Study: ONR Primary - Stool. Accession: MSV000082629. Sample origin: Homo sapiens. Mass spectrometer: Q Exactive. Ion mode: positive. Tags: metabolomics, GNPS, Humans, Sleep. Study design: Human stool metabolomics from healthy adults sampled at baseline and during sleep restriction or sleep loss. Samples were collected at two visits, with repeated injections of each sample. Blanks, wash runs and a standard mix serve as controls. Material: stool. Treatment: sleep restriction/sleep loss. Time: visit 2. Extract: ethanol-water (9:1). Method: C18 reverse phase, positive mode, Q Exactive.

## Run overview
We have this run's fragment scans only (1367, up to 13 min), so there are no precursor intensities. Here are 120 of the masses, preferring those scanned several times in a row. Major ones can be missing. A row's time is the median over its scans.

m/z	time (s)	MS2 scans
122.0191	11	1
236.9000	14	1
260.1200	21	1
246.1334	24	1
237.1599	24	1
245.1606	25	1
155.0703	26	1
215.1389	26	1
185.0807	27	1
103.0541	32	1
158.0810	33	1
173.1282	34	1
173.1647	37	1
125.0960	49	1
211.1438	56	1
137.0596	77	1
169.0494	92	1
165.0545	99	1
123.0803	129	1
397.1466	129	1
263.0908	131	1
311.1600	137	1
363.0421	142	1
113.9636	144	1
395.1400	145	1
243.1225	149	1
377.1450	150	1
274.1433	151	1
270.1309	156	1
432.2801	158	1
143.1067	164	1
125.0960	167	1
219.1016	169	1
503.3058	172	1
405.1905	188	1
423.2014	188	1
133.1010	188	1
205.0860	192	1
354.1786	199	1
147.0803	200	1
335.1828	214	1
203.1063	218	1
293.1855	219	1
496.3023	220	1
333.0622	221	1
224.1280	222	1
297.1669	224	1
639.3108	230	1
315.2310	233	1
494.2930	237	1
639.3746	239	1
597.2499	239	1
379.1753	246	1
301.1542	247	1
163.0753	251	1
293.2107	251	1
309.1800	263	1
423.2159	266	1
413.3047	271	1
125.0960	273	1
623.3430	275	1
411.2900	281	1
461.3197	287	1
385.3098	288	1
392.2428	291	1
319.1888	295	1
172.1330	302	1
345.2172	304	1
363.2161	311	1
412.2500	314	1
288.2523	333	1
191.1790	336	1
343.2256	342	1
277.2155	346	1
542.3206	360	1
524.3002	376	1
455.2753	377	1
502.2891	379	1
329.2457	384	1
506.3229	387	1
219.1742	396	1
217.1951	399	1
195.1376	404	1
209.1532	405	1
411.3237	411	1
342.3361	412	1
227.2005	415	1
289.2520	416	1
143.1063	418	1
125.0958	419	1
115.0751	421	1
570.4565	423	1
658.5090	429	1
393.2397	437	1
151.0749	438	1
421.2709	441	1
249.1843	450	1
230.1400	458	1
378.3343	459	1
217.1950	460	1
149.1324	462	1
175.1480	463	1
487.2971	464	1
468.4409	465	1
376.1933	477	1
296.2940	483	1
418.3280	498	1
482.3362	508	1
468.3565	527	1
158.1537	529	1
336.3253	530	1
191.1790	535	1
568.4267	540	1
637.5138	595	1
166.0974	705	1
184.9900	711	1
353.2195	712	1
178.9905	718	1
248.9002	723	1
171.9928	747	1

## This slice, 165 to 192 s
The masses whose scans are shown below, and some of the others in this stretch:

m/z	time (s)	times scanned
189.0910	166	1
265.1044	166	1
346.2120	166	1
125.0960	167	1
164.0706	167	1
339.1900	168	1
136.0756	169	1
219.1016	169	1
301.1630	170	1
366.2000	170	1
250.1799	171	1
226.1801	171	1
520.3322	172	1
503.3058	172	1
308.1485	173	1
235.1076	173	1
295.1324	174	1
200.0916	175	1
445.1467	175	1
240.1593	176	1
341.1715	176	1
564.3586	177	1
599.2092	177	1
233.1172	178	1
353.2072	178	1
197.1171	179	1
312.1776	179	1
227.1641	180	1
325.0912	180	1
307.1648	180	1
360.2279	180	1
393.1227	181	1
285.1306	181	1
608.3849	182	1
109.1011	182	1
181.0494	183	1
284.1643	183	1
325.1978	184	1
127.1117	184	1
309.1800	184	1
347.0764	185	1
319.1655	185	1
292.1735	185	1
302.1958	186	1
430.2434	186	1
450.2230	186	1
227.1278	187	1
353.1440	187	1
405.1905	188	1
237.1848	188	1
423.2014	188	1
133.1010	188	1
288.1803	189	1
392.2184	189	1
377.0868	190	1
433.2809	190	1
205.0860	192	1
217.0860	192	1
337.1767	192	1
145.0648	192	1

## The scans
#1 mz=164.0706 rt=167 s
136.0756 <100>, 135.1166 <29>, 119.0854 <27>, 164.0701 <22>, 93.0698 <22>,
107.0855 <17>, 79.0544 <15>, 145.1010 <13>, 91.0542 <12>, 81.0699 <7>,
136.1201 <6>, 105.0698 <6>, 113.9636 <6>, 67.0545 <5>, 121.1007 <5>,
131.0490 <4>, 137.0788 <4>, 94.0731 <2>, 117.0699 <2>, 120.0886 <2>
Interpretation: The ion is C9H10NO2+. Confidence 0.98.
Fragment ions:
  164.0701 C9H10NO2+ precursor
  136.0756 C8H10NO+ loss of CO
  105.0698 C8H9+ loss of CHNO2
  93.0698 C7H9+ loss of C2HNO2
  91.0542 C7H7+ loss of C2H3NO2
  81.0699 C6H9+ loss of C3HNO2
  79.0544 C6H7+ loss of C3H3NO2
  67.0545 C5H7+ loss of C4H3NO2
Candidates for C9H11NO3 [M+H-H2O]+, with the chance of each:
  Tyrosine, NC(Cc1ccc(O)cc1)C(=O)O: 15%
  2-(2-imino-6-oxocyclohexylidene)propanoic acid, CC(C(=O)O)=C1C(=N)CCCC1=O: 5%
  CC(=O)c1c(CO)cnc(C)c1O: 4%
  3-Hydroxyphenylalanine, NC(Cc1cccc(O)c1)C(=O)O: 3%
  none of these: 73%

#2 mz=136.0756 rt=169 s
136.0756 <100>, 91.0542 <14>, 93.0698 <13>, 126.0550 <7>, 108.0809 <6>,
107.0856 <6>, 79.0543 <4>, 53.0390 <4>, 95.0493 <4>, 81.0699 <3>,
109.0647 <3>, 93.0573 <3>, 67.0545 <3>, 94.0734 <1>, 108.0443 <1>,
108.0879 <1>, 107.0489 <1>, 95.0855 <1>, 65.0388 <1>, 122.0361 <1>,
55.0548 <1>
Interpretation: The ion is C8H10NO+. Confidence 1.00.
Fragment ions:
  136.0756 C8H10NO+ precursor
  109.0647 C7H9O+ loss of HCN
  108.0809 C7H10N+ loss of CO
  108.0443 C6H6NO+ loss of C2H4
  107.0489 C7H7O+ loss of CH3N
  95.0493 C6H7O+ loss of C2H3N
  93.0698 C7H9+ loss of HNCO
  91.0542 C7H7+ loss of CH3NO
  81.0699 C6H9+ loss of C2HNO
  79.0543 C6H7+ loss of C2H3NO
  67.0545 C5H7+ loss of C3H3NO
  65.0388 C5H5+ loss of C3H5NO
  53.0390 C4H5+ loss of C4H5NO

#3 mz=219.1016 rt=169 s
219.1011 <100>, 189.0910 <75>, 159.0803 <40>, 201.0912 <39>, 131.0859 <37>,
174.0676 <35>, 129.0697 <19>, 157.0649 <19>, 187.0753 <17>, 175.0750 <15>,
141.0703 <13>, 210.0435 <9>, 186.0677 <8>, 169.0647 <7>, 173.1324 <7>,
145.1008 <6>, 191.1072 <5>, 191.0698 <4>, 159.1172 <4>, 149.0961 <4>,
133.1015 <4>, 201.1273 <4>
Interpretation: The ion is C13H15O3+. Confidence 1.00.
Fragment ions:
  219.1011 C13H15O3+ precursor
  201.0912 C13H13O2+ loss of H2O
  191.1072 C12H15O2+ loss of CO
  191.0698 C11H11O3+ loss of C2H4
  189.0910 C12H13O2+ loss of CH2O
  187.0753 C12H11O2+ loss of CH4O
  186.0677 C12H10O2+•
  175.0750 C11H11O2+ loss of C2H4O
  174.0676 C11H10O2+•
  169.0647 C12H9O+
  159.0803 C11H11O+ loss of C2H4O2
  157.0649 C11H9O+ loss of C2H6O2
  149.0961 C10H13O+ loss of C3H2O2
  145.1008 C11H13+ loss of C2H2O3
  141.0703 C11H9+ loss of C2H6O3
  133.1015 C10H13+ loss of C3H2O3
  131.0859 C10H11+ loss of C3H4O3
  129.0697 C10H9+ loss of C3H6O3

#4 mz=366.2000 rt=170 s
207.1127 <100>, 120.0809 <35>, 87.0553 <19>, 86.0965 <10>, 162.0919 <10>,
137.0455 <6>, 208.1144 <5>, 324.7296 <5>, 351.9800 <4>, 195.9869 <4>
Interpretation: Ion C18H28N3O5+, likely [M+H]+ of C18H27N3O5; structure open. Confidence 0.98. Class: Polypeptides.
Fragment ions:
  207.1127 C11H15N2O2+ loss of C7H13NO3
  162.0919 C10H12NO+
  120.0809 C8H10N+
  87.0553 C3H7N2O+
  86.0965 C5H12N+
Candidates for C18H27N3O5 [M+H]+, with the chance of each:
  Ser-Phe-Leu, CC(C)CC(NC(=O)C(Cc1ccccc1)NC(=O)C(N)CO)C(=O)O: 20%
  Ser-Phe-Ile, CCC(C)C(NC(=O)C(Cc1ccccc1)NC(=O)C(N)CO)C(=O)O: 14%
  none of these: 66%

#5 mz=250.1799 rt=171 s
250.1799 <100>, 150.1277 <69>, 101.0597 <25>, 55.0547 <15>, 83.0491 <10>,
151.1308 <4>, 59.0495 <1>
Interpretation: The ion is C15H24NO2+. Confidence 1.00.
Fragment ions:
  250.1799 C15H24NO2+ precursor
  150.1277 C10H16N+ loss of C5H8O2
  101.0597 C5H9O2+ loss of C10H15N
  83.0491 C5H7O+ loss of C10H17NO
  55.0547 C4H7+ loss of C11H17NO2

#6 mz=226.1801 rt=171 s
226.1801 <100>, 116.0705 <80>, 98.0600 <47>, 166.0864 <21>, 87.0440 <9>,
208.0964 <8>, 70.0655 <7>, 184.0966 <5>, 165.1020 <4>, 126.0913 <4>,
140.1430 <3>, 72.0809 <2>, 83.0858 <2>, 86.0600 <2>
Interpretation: The ion is C13H24NO2+. Confidence 0.99.
Fragment ions:
  226.1801 C13H24NO2+ precursor
  140.1430 C9H18N+ loss of C4H6O2
  126.0913 C7H12NO+ loss of C6H12O
  116.0705 C5H10NO2+ loss of C8H14
  98.0600 C5H8NO+ loss of C8H16O
  87.0440 C4H7O2+ loss of C9H17N
  70.0655 C4H8N+ loss of C9H16O2

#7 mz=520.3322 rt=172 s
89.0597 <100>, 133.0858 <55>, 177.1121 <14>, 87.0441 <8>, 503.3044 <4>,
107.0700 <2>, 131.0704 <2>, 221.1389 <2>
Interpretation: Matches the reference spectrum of undecaethylene glycol. Formula C22H46O12, ion [M+NH4]+, structure C(COCCOCCOCCOCCOCCOCCO)OCCOCCOCCOCCO.
Fragment ions:
  503.3044 C22H47O12+ loss of NH3
  221.1389 C10H21O5+
  177.1121 C8H17O4+
  133.0858 C6H13O3+
  131.0704 C6H11O3+
  89.0597 C4H9O2+
  87.0441 C4H7O2+

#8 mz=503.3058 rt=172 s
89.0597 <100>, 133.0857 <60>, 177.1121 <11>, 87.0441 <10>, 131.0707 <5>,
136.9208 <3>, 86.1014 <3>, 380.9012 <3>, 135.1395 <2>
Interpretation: Elutes with scan 7, and together they fit one molecule, C22H46O12, as [M+NH4]+ there and [M+H]+ here. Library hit: undecaethylene glycol; C22H46O12; [M+H]+; O(CCOCCO)CCOCCOCCOCCOCCOCCOCCOCCOCCO.
Fragment ions:
  177.1121 C8H17O4+
  133.0857 C6H13O3+
  131.0707 C6H11O3+
  89.0597 C4H9O2+
  87.0441 C4H7O2+

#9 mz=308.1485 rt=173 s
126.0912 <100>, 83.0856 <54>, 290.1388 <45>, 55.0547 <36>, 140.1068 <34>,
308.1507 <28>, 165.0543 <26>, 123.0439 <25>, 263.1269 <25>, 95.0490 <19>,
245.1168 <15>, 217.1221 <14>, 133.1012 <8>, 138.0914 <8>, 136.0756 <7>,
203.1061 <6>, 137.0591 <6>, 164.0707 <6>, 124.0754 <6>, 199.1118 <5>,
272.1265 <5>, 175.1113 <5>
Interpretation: The ion is C16H22NO5+. Confidence 0.94.
Fragment ions:
  308.1507 C16H22NO5+ precursor
  290.1388 C16H20NO4+ loss of H2O
  263.1269 C15H19O4+ loss of CH3NO
  245.1168 C15H17O3+ loss of CH5NO2
  217.1221 C14H17O2+ loss of C2H5NO3
  203.1061 C13H15O2+ loss of C3H7NO3
  199.1118 C14H15O+ loss of C2H7NO4
  175.1113 C12H15O+ loss of C4H7NO4
  165.0543 C9H9O3+ loss of C7H13NO2
  164.0707 C9H10NO2+ loss of C7H12O3
  140.1068 C8H14NO+ loss of C8H8O4
  138.0914 C8H12NO+ loss of C8H10O4
  137.0591 C8H9O2+ loss of C8H13NO3
  136.0756 C8H10NO+ loss of C8H12O4
  133.1012 C10H13+ loss of C6H9NO5
  126.0912 C7H12NO+ loss of C9H10O4
  124.0754 C7H10NO+ loss of C9H12O4
  123.0439 C7H7O2+ loss of C9H15NO3
  95.0490 C6H7O+
  83.0856 C6H11+
  55.0547 C4H7+

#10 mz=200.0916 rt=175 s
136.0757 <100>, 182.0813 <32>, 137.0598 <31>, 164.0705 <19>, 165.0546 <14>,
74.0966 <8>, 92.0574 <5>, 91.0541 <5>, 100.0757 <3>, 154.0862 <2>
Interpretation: Ion C9H14NO4+, likely [M+H]+ of C9H13NO4; structure open. Confidence 0.86.
Fragment ions:
  182.0813 C9H12NO3+ loss of H2O
  165.0546 C9H9O3+ loss of H2O + NH3
  164.0705 C9H10NO2+ loss of 2 H2O
  137.0598 C8H9O2+ loss of CH5NO2
  136.0757 C8H10NO+ loss of CH2O2 + H2O
  91.0541 C7H7+ loss of C2H7NO4

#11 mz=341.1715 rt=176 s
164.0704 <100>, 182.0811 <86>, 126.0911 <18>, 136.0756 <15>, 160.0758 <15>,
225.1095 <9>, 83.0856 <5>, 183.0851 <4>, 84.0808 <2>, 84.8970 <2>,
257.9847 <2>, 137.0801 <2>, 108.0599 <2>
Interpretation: By mass alone: 136.0756 C8H10NO+, 126.0911 C7H12NO+. Possible markers: 136.0756 (tyrosine immonium).

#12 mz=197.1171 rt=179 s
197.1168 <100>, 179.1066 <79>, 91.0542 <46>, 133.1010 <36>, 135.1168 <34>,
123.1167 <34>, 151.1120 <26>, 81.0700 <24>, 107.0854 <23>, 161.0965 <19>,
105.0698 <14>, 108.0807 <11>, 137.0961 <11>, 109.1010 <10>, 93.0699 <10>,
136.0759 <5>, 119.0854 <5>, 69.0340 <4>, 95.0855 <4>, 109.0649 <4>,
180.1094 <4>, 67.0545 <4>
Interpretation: C11H16O3, [M+H]+: Loliolide or an isomer (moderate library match). CC1(C)CC(O)CC2(C)OC(=O)C=C12.
Fragment ions:
  197.1168 C11H17O3+ precursor
  179.1066 C11H15O2+ loss of H2O
  161.0965 C11H13O+ loss of 2 H2O
  151.1120 C10H15O+ loss of CH2O2
  137.0961 C9H13O+ loss of C2H4O2
  135.1168 C10H15+ loss of CH2O3
  133.1010 C10H13+ loss of CH2O2 + H2O
  123.1167 C9H15+ loss of C2H2O3
  119.0854 C9H11+ loss of C2H6O3
  109.1010 C8H13+ loss of C3H4O3
  109.0649 C7H9O+ loss of C4H8O2
  107.0854 C8H11+ loss of C3H6O3
  105.0698 C8H9+ loss of C3H8O3
  95.0855 C7H11+ loss of C4H6O3
  93.0699 C7H9+ loss of C4H8O3
  91.0542 C7H7+ loss of C4H10O3
  81.0700 C6H9+ loss of C5H8O3

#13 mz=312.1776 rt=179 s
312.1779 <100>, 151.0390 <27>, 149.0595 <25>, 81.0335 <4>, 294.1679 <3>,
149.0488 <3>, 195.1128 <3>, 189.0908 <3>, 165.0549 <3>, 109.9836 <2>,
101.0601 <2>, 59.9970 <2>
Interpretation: Mass differences fit H2O to 294.1679. By mass alone: 101.0601 C5H9O2+, 81.0335 C5H5O+. Formula candidates: C14H27NNaO5+ 0.36.

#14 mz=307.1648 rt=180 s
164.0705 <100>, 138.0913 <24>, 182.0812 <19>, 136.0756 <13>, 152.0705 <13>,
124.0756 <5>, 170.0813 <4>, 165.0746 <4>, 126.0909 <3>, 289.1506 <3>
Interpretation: The ion is C16H23N2O4+. Confidence 0.99.
Fragment ions:
  182.0812 C9H12NO3+ loss of C7H11NO
  170.0813 C8H12NO3+ loss of C8H11NO
  164.0705 C9H10NO2+ loss of C7H13NO2
  152.0705 C8H10NO2+ loss of C8H13NO2
  138.0913 C8H12NO+ loss of C8H11NO3
  136.0756 C8H10NO+ loss of C8H13NO3
  124.0756 C7H10NO+ loss of C9H13NO3

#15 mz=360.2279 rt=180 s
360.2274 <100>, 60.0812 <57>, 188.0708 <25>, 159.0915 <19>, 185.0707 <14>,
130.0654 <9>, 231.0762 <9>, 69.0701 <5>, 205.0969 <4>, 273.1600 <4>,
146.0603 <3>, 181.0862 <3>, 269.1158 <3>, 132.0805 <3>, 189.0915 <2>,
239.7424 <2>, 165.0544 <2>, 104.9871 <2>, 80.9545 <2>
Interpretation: Ion C20H30N3O3+, likely [M]+ of C20H30N3O3; structure open. Confidence 0.73.
Fragment ions:
  360.2274 C20H30N3O3+ precursor
  273.1600 C16H21N2O2+ loss of C4H9NO
  231.0762 C12H11N2O3+ loss of C8H19N
  205.0969 C11H13N2O2+ loss of C9H17NO
  189.0915 C12H13O2+ loss of C8H17N3O
  188.0708 C11H10NO2+ loss of C9H20N2O
  185.0707 C11H9N2O+ loss of C9H21NO2
  181.0862 C10H13O3+ loss of C10H17N3
  159.0915 C10H11N2+
  146.0603 C9H8NO+
  132.0805 C9H10N+
  130.0654 C9H8N+
  69.0701 C5H9+
  60.0812 C3H10N+

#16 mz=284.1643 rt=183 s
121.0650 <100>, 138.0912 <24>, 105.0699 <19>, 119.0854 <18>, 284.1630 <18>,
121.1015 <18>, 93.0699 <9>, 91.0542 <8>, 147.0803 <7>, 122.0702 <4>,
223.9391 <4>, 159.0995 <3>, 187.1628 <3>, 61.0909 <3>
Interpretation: Tentatively the lipid FA 10:4 amide of tyramine (C18H21NO2, [M+H]+). Confidence 0.51.
Fragment ions:
  284.1630 C18H22NO2+ precursor
  147.0803 C10H11O+ loss of C8H11NO
  138.0912 C8H12NO+ loss of C10H10O
  121.1015 C9H13+ loss of C9H9NO2
  121.0650 C8H9O+ loss of C10H13NO
  119.0854 C9H11+ loss of C9H11NO2
  105.0699 C8H9+ loss of C10H13NO2
  93.0699 C7H9+ loss of C11H13NO2
  91.0542 C7H7+ loss of C11H15NO2

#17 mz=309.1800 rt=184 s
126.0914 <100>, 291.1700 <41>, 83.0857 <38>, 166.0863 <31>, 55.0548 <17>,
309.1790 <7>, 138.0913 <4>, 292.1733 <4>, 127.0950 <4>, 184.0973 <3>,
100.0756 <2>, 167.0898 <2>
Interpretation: Ion formula probably C16H25N2O4+. Another ion of the same compound would help confirm this. Confidence 0.58.
Fragment ions:
  309.1790 C16H25N2O4+ precursor
  291.1700 C16H23N2O3+ loss of H2O
  166.0863 C9H12NO2+ loss of C7H13NO2
  138.0913 C8H12NO+ loss of C8H13NO3
  126.0914 C7H12NO+ loss of C9H13NO3
  83.0857 C6H11+
  55.0548 C4H7+

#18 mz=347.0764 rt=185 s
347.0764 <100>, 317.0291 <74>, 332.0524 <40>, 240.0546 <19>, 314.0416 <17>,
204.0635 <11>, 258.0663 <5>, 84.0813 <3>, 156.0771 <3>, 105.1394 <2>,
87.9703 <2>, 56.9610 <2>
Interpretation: COc1c(O)c(OC)c2oc(-c3ccc(O)c(O)c3)cc(=O)c2c1O or a close isomer (C17H14O8, [M+H]+). Confidence 0.92.
Fragment ions:
  347.0764 C17H15O8+ precursor
  332.0524 C16H12O8+•
  317.0291 C15H9O8+ loss of C2H6
  314.0416 C16H10O7+•

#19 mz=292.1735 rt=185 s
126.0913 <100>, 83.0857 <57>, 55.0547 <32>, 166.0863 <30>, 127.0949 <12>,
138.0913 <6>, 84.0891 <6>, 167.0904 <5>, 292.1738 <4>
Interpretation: By mass alone: 138.0913 C8H12NO+, 126.0913 C7H12NO+, 83.0857 C6H11+, 55.0547 C4H7+. Formula candidates: C17H26NOS+ 0.10.

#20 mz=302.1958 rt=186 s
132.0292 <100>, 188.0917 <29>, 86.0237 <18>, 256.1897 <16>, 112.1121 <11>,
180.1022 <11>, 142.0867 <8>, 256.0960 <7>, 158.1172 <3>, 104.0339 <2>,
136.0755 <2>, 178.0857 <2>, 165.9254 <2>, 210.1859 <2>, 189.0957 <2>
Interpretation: Ion C15H28NO5+, likely [M+H]+ of C15H27NO5; structure open. Confidence 0.97. Class: Carboxylic acids and derivatives.
Fragment ions:
  256.1897 C14H26NO3+ loss of CH2O2
  188.0917 C8H14NO4+ loss of C7H14O
  142.0867 C7H12NO2+ loss of C8H16O3
  132.0292 C4H6NO4+ loss of C11H22O
  112.1121 C7H14N+ loss of C8H14O5
  86.0237 C3H4NO2+

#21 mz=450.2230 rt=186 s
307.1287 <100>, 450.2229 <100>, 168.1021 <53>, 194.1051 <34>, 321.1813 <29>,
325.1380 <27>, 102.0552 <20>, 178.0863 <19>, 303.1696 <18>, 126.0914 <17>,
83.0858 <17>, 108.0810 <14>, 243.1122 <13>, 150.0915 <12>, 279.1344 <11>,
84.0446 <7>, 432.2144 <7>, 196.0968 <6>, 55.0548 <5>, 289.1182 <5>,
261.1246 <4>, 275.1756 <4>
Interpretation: Mass differences fit C5H7NO3 to 321.1813. Formula candidates: C22H32N3O7+ 0.86. Top candidate: [M+H]+ of C22H31N3O7. Assuming C22H32N3O7+: peaks explained: 432.2144 C22H30N3O6+, 325.1380 C15H21N2O6+, 321.1813 C17H25N2O4+, 307.1287 C15H19N2O5+, 303.1696 C17H23N2O3+, 289.1182 C15H17N2O4+, 279.1344 C14H19N2O4+, 243.1122 C14H15N2O2+, 196.0968 C10H14NO3+, 178.0863 C10H12NO2+, 168.1021 C9H14NO2+, 150.0915 C9H12NO+, 126.0914 C7H12NO+, 108.0810 C7H10N+, 102.0552 C4H8NO2+, 84.0446 C4H6NO+, 83.0858 C6H11+, 55.0548 C4H7+.

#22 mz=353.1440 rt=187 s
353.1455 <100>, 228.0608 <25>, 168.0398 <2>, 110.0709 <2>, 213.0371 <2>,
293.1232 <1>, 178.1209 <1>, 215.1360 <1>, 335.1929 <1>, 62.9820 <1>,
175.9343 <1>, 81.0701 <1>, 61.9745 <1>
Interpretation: By mass alone: 168.0398 C6H6N3O3+, 110.0709 C5H8N3+.

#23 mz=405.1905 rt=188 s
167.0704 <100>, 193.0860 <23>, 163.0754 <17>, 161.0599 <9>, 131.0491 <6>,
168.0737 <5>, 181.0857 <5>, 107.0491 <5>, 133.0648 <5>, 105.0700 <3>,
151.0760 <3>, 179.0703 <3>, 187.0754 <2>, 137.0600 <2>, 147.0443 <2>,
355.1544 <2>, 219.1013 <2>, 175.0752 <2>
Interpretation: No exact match. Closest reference: Hexahydrocurcumin, COc1cc(CCC(=O)CC(O)CCc2ccc(O)c(OC)c2)ccc1O ([M+H]+ 375.1802), shifted by +30.0106 (+CH2O). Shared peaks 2, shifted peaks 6. That gives C22H28O7 ([M+H]+). The scaffold is a hypothesis.
Fragment ions:
  193.0860 C11H13O3+
  179.0703 C10H11O3+
  175.0752 C11H11O2+
  167.0704 C9H11O3+
  163.0754 C10H11O2+
  161.0599 C10H9O2+
  137.0600 C8H9O2+
  131.0491 C9H7O+

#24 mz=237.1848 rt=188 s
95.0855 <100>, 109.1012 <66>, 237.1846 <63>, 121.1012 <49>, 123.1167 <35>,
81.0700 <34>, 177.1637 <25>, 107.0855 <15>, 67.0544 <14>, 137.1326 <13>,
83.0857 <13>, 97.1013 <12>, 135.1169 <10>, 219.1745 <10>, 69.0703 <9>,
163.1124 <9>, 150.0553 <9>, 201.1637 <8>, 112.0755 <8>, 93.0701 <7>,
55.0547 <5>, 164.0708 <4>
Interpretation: Ion C15H25O2+, likely [M+H]+ of C15H24O2; structure open. Confidence 0.86.
Fragment ions:
  237.1846 C15H25O2+ precursor
  219.1745 C15H23O+ loss of H2O
  201.1637 C15H21+ loss of 2 H2O
  177.1637 C13H21+ loss of C2H4O2
  163.1124 C11H15O+ loss of C4H10O
  137.1326 C10H17+ loss of C5H8O2
  135.1169 C10H15+ loss of C5H10O2
  123.1167 C9H15+ loss of C6H10O2
  121.1012 C9H13+ loss of C6H12O2
  109.1012 C8H13+ loss of C7H12O2
  107.0855 C8H11+ loss of C7H14O2
  97.1013 C7H13+ loss of C8H12O2
  95.0855 C7H11+ loss of C8H14O2
  93.0701 C7H9+ loss of C8H16O2
  83.0857 C6H11+ loss of C9H14O2
  81.0700 C6H9+ loss of C9H16O2
  69.0703 C5H9+ loss of C10H16O2
  67.0544 C5H7+ loss of C10H18O2
  55.0547 C4H7+ loss of C11H18O2

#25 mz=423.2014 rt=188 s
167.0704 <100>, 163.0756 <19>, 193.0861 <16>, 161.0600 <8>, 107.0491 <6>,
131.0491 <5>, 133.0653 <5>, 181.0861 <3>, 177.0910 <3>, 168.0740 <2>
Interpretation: Tentatively 5,5'-Dimethoxysecoisolariciresinol, COc1cc(CC(CO)C(CO)Cc2cc(OC)c(O)c(OC)c2)cc(OC)c1O (C22H30O8, [M+H]+). Confidence 0.55.
Fragment ions:
  193.0861 C11H13O3+
  167.0704 C9H11O3+
  163.0756 C10H11O2+
  161.0600 C10H9O2+
  133.0653 C9H9O+
  131.0491 C9H7O+
  107.0491 C7H7O+
Candidates for C22H30O8 [M+H]+, with the chance of each:
  5,5'-Dimethoxysecoisolariciresinol, COc1cc(CC(CO)C(CO)Cc2cc(OC)c(O)c(OC)c2)cc(OC)c1O: 55%
  COc1cc(CC(O)C(O)CC(O)CCc2cc(OC)c(O)c(OC)c2)ccc1O: 4%
  none of these: 41%

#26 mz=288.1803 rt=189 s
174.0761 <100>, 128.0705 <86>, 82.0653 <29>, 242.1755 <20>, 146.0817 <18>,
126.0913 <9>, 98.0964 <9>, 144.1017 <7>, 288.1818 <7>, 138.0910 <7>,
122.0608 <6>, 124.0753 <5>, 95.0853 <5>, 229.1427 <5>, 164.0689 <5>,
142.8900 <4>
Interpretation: Ion C14H26NO5+, likely [M+H]+ of C14H25NO5; structure open. Confidence 0.98.
Fragment ions:
  288.1818 C14H26NO5+ precursor
  242.1755 C13H24NO3+ loss of CH2O2
  229.1427 C12H21O4+ loss of C2H5NO
  174.0761 C7H12NO4+ loss of C7H14O
  146.0817 C6H12NO3+ loss of C8H14O2
  144.1017 C7H14NO2+ loss of C7H12O3
  138.0910 C8H12NO+ loss of C6H14O4
  128.0705 C6H10NO2+ loss of C8H16O3
  126.0913 C7H12NO+ loss of C7H14O4
  124.0753 C7H10NO+ loss of C7H16O4
  122.0608 C7H8NO+
  98.0964 C6H12N+ loss of C8H14O5
  95.0853 C7H11+ loss of C7H15NO5
  82.0653 C5H8N+

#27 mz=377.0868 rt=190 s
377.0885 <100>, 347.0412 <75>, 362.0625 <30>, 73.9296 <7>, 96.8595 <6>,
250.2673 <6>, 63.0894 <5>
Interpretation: Ion C18H17O9+, likely [M+H]+ of C18H16O9; structure open. A better scan would help confirm this. Confidence 0.88.
Fragment ions:
  377.0885 C18H17O9+ precursor
  362.0625 C17H14O9+•
  347.0412 C16H11O9+ loss of C2H6

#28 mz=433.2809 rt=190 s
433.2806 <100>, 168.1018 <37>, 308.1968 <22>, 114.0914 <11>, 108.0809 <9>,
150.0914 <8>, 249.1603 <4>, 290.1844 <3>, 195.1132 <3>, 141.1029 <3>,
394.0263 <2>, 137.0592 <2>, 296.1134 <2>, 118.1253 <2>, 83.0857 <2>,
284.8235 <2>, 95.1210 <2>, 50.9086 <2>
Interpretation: By mass alone: 150.0914 C9H12NO+, 141.1029 C7H13N2O+, 114.0914 C6H12NO+, 108.0809 C7H10N+, 83.0857 C6H11+. Formula candidates: C23H37N4O4+ 0.18.

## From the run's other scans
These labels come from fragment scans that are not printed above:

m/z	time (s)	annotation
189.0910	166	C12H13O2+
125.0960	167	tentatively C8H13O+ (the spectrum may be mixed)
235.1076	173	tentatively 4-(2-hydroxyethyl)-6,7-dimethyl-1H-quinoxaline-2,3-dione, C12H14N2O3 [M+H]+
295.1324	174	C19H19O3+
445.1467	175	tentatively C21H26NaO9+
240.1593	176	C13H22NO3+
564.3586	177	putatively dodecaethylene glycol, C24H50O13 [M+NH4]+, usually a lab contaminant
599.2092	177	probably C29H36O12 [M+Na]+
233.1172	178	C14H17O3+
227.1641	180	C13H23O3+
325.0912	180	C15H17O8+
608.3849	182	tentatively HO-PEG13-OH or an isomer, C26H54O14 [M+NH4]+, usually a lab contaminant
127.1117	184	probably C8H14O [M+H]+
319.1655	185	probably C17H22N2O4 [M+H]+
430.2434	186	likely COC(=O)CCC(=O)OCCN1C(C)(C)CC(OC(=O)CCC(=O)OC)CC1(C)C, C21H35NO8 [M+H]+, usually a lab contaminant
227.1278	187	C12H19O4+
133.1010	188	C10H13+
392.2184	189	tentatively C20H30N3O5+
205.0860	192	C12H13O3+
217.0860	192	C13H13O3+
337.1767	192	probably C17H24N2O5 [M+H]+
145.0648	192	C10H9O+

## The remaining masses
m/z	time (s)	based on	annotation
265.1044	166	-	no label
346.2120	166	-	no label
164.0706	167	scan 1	C9H10NO2+
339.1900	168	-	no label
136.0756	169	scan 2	C8H10NO+
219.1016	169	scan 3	C13H15O3+
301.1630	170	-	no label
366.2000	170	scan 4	probably C18H27N3O5 [M+H]+
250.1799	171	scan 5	C15H24NO2+
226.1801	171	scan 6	C13H24NO2+
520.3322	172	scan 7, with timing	probably [M+NH4]+ of the molecule that gives 503.3058 (putatively undecaethylene glycol), usually a lab contaminant
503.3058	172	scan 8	putatively undecaethylene glycol, C22H46O12 [M+H]+, usually a lab contaminant
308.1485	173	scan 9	C16H22NO5+
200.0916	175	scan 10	probably C9H13NO4 [M+H]+
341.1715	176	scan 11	no label
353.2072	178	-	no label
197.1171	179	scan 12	tentatively Loliolide or an isomer, C11H16O3 [M+H]+
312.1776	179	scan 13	no label
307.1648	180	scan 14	C16H23N2O4+
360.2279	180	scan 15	probably C20H30N3O3 [M]+
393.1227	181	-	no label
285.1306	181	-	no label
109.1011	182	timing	probably [M+H-H2O]+ of the molecule that gives 127.1117 (C8H14O)
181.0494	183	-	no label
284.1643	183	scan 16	tentatively FA 10:4 amide of tyramine, C18H21NO2 [M+H]+
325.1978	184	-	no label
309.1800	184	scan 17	tentatively C16H25N2O4+
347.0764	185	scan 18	COc1c(O)c(OC)c2oc(-c3ccc(O)c(O)c3)cc(=O)c2c1O or an isomer, C17H14O8 [M+H]+
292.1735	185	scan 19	no label
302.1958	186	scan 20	probably C15H27NO5 [M+H]+
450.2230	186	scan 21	no label
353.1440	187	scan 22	no label
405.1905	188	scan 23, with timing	probably [M+H-H2O]+ of the molecule that gives 423.2014 (tentatively 5,5'-Dimethoxysecoisolariciresinol)
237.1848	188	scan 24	probably C15H24O2 [M+H]+
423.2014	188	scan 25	tentatively 5,5'-Dimethoxysecoisolariciresinol, C22H30O8 [M+H]+
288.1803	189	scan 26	probably C14H25NO5 [M+H]+
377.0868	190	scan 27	probably C18H16O9 [M+H]+
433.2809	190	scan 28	no label

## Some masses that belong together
- At 172 s, 2 masses probably come from one molecule, putatively undecaethylene glycol (C22H46O12), usually a lab contaminant: 503.3058 [M+H]+ and 520.3322 [M+NH4]+.
- At 184 s, 2 masses probably come from one molecule, C8H14O: 127.1117 [M+H]+ and 109.1011 [M+H-H2O]+.
- At 188 s, 2 masses probably come from one molecule, tentatively 5,5'-Dimethoxysecoisolariciresinol (C22H30O8): 423.2014 [M+H]+ and 405.1905 [M+H-H2O]+.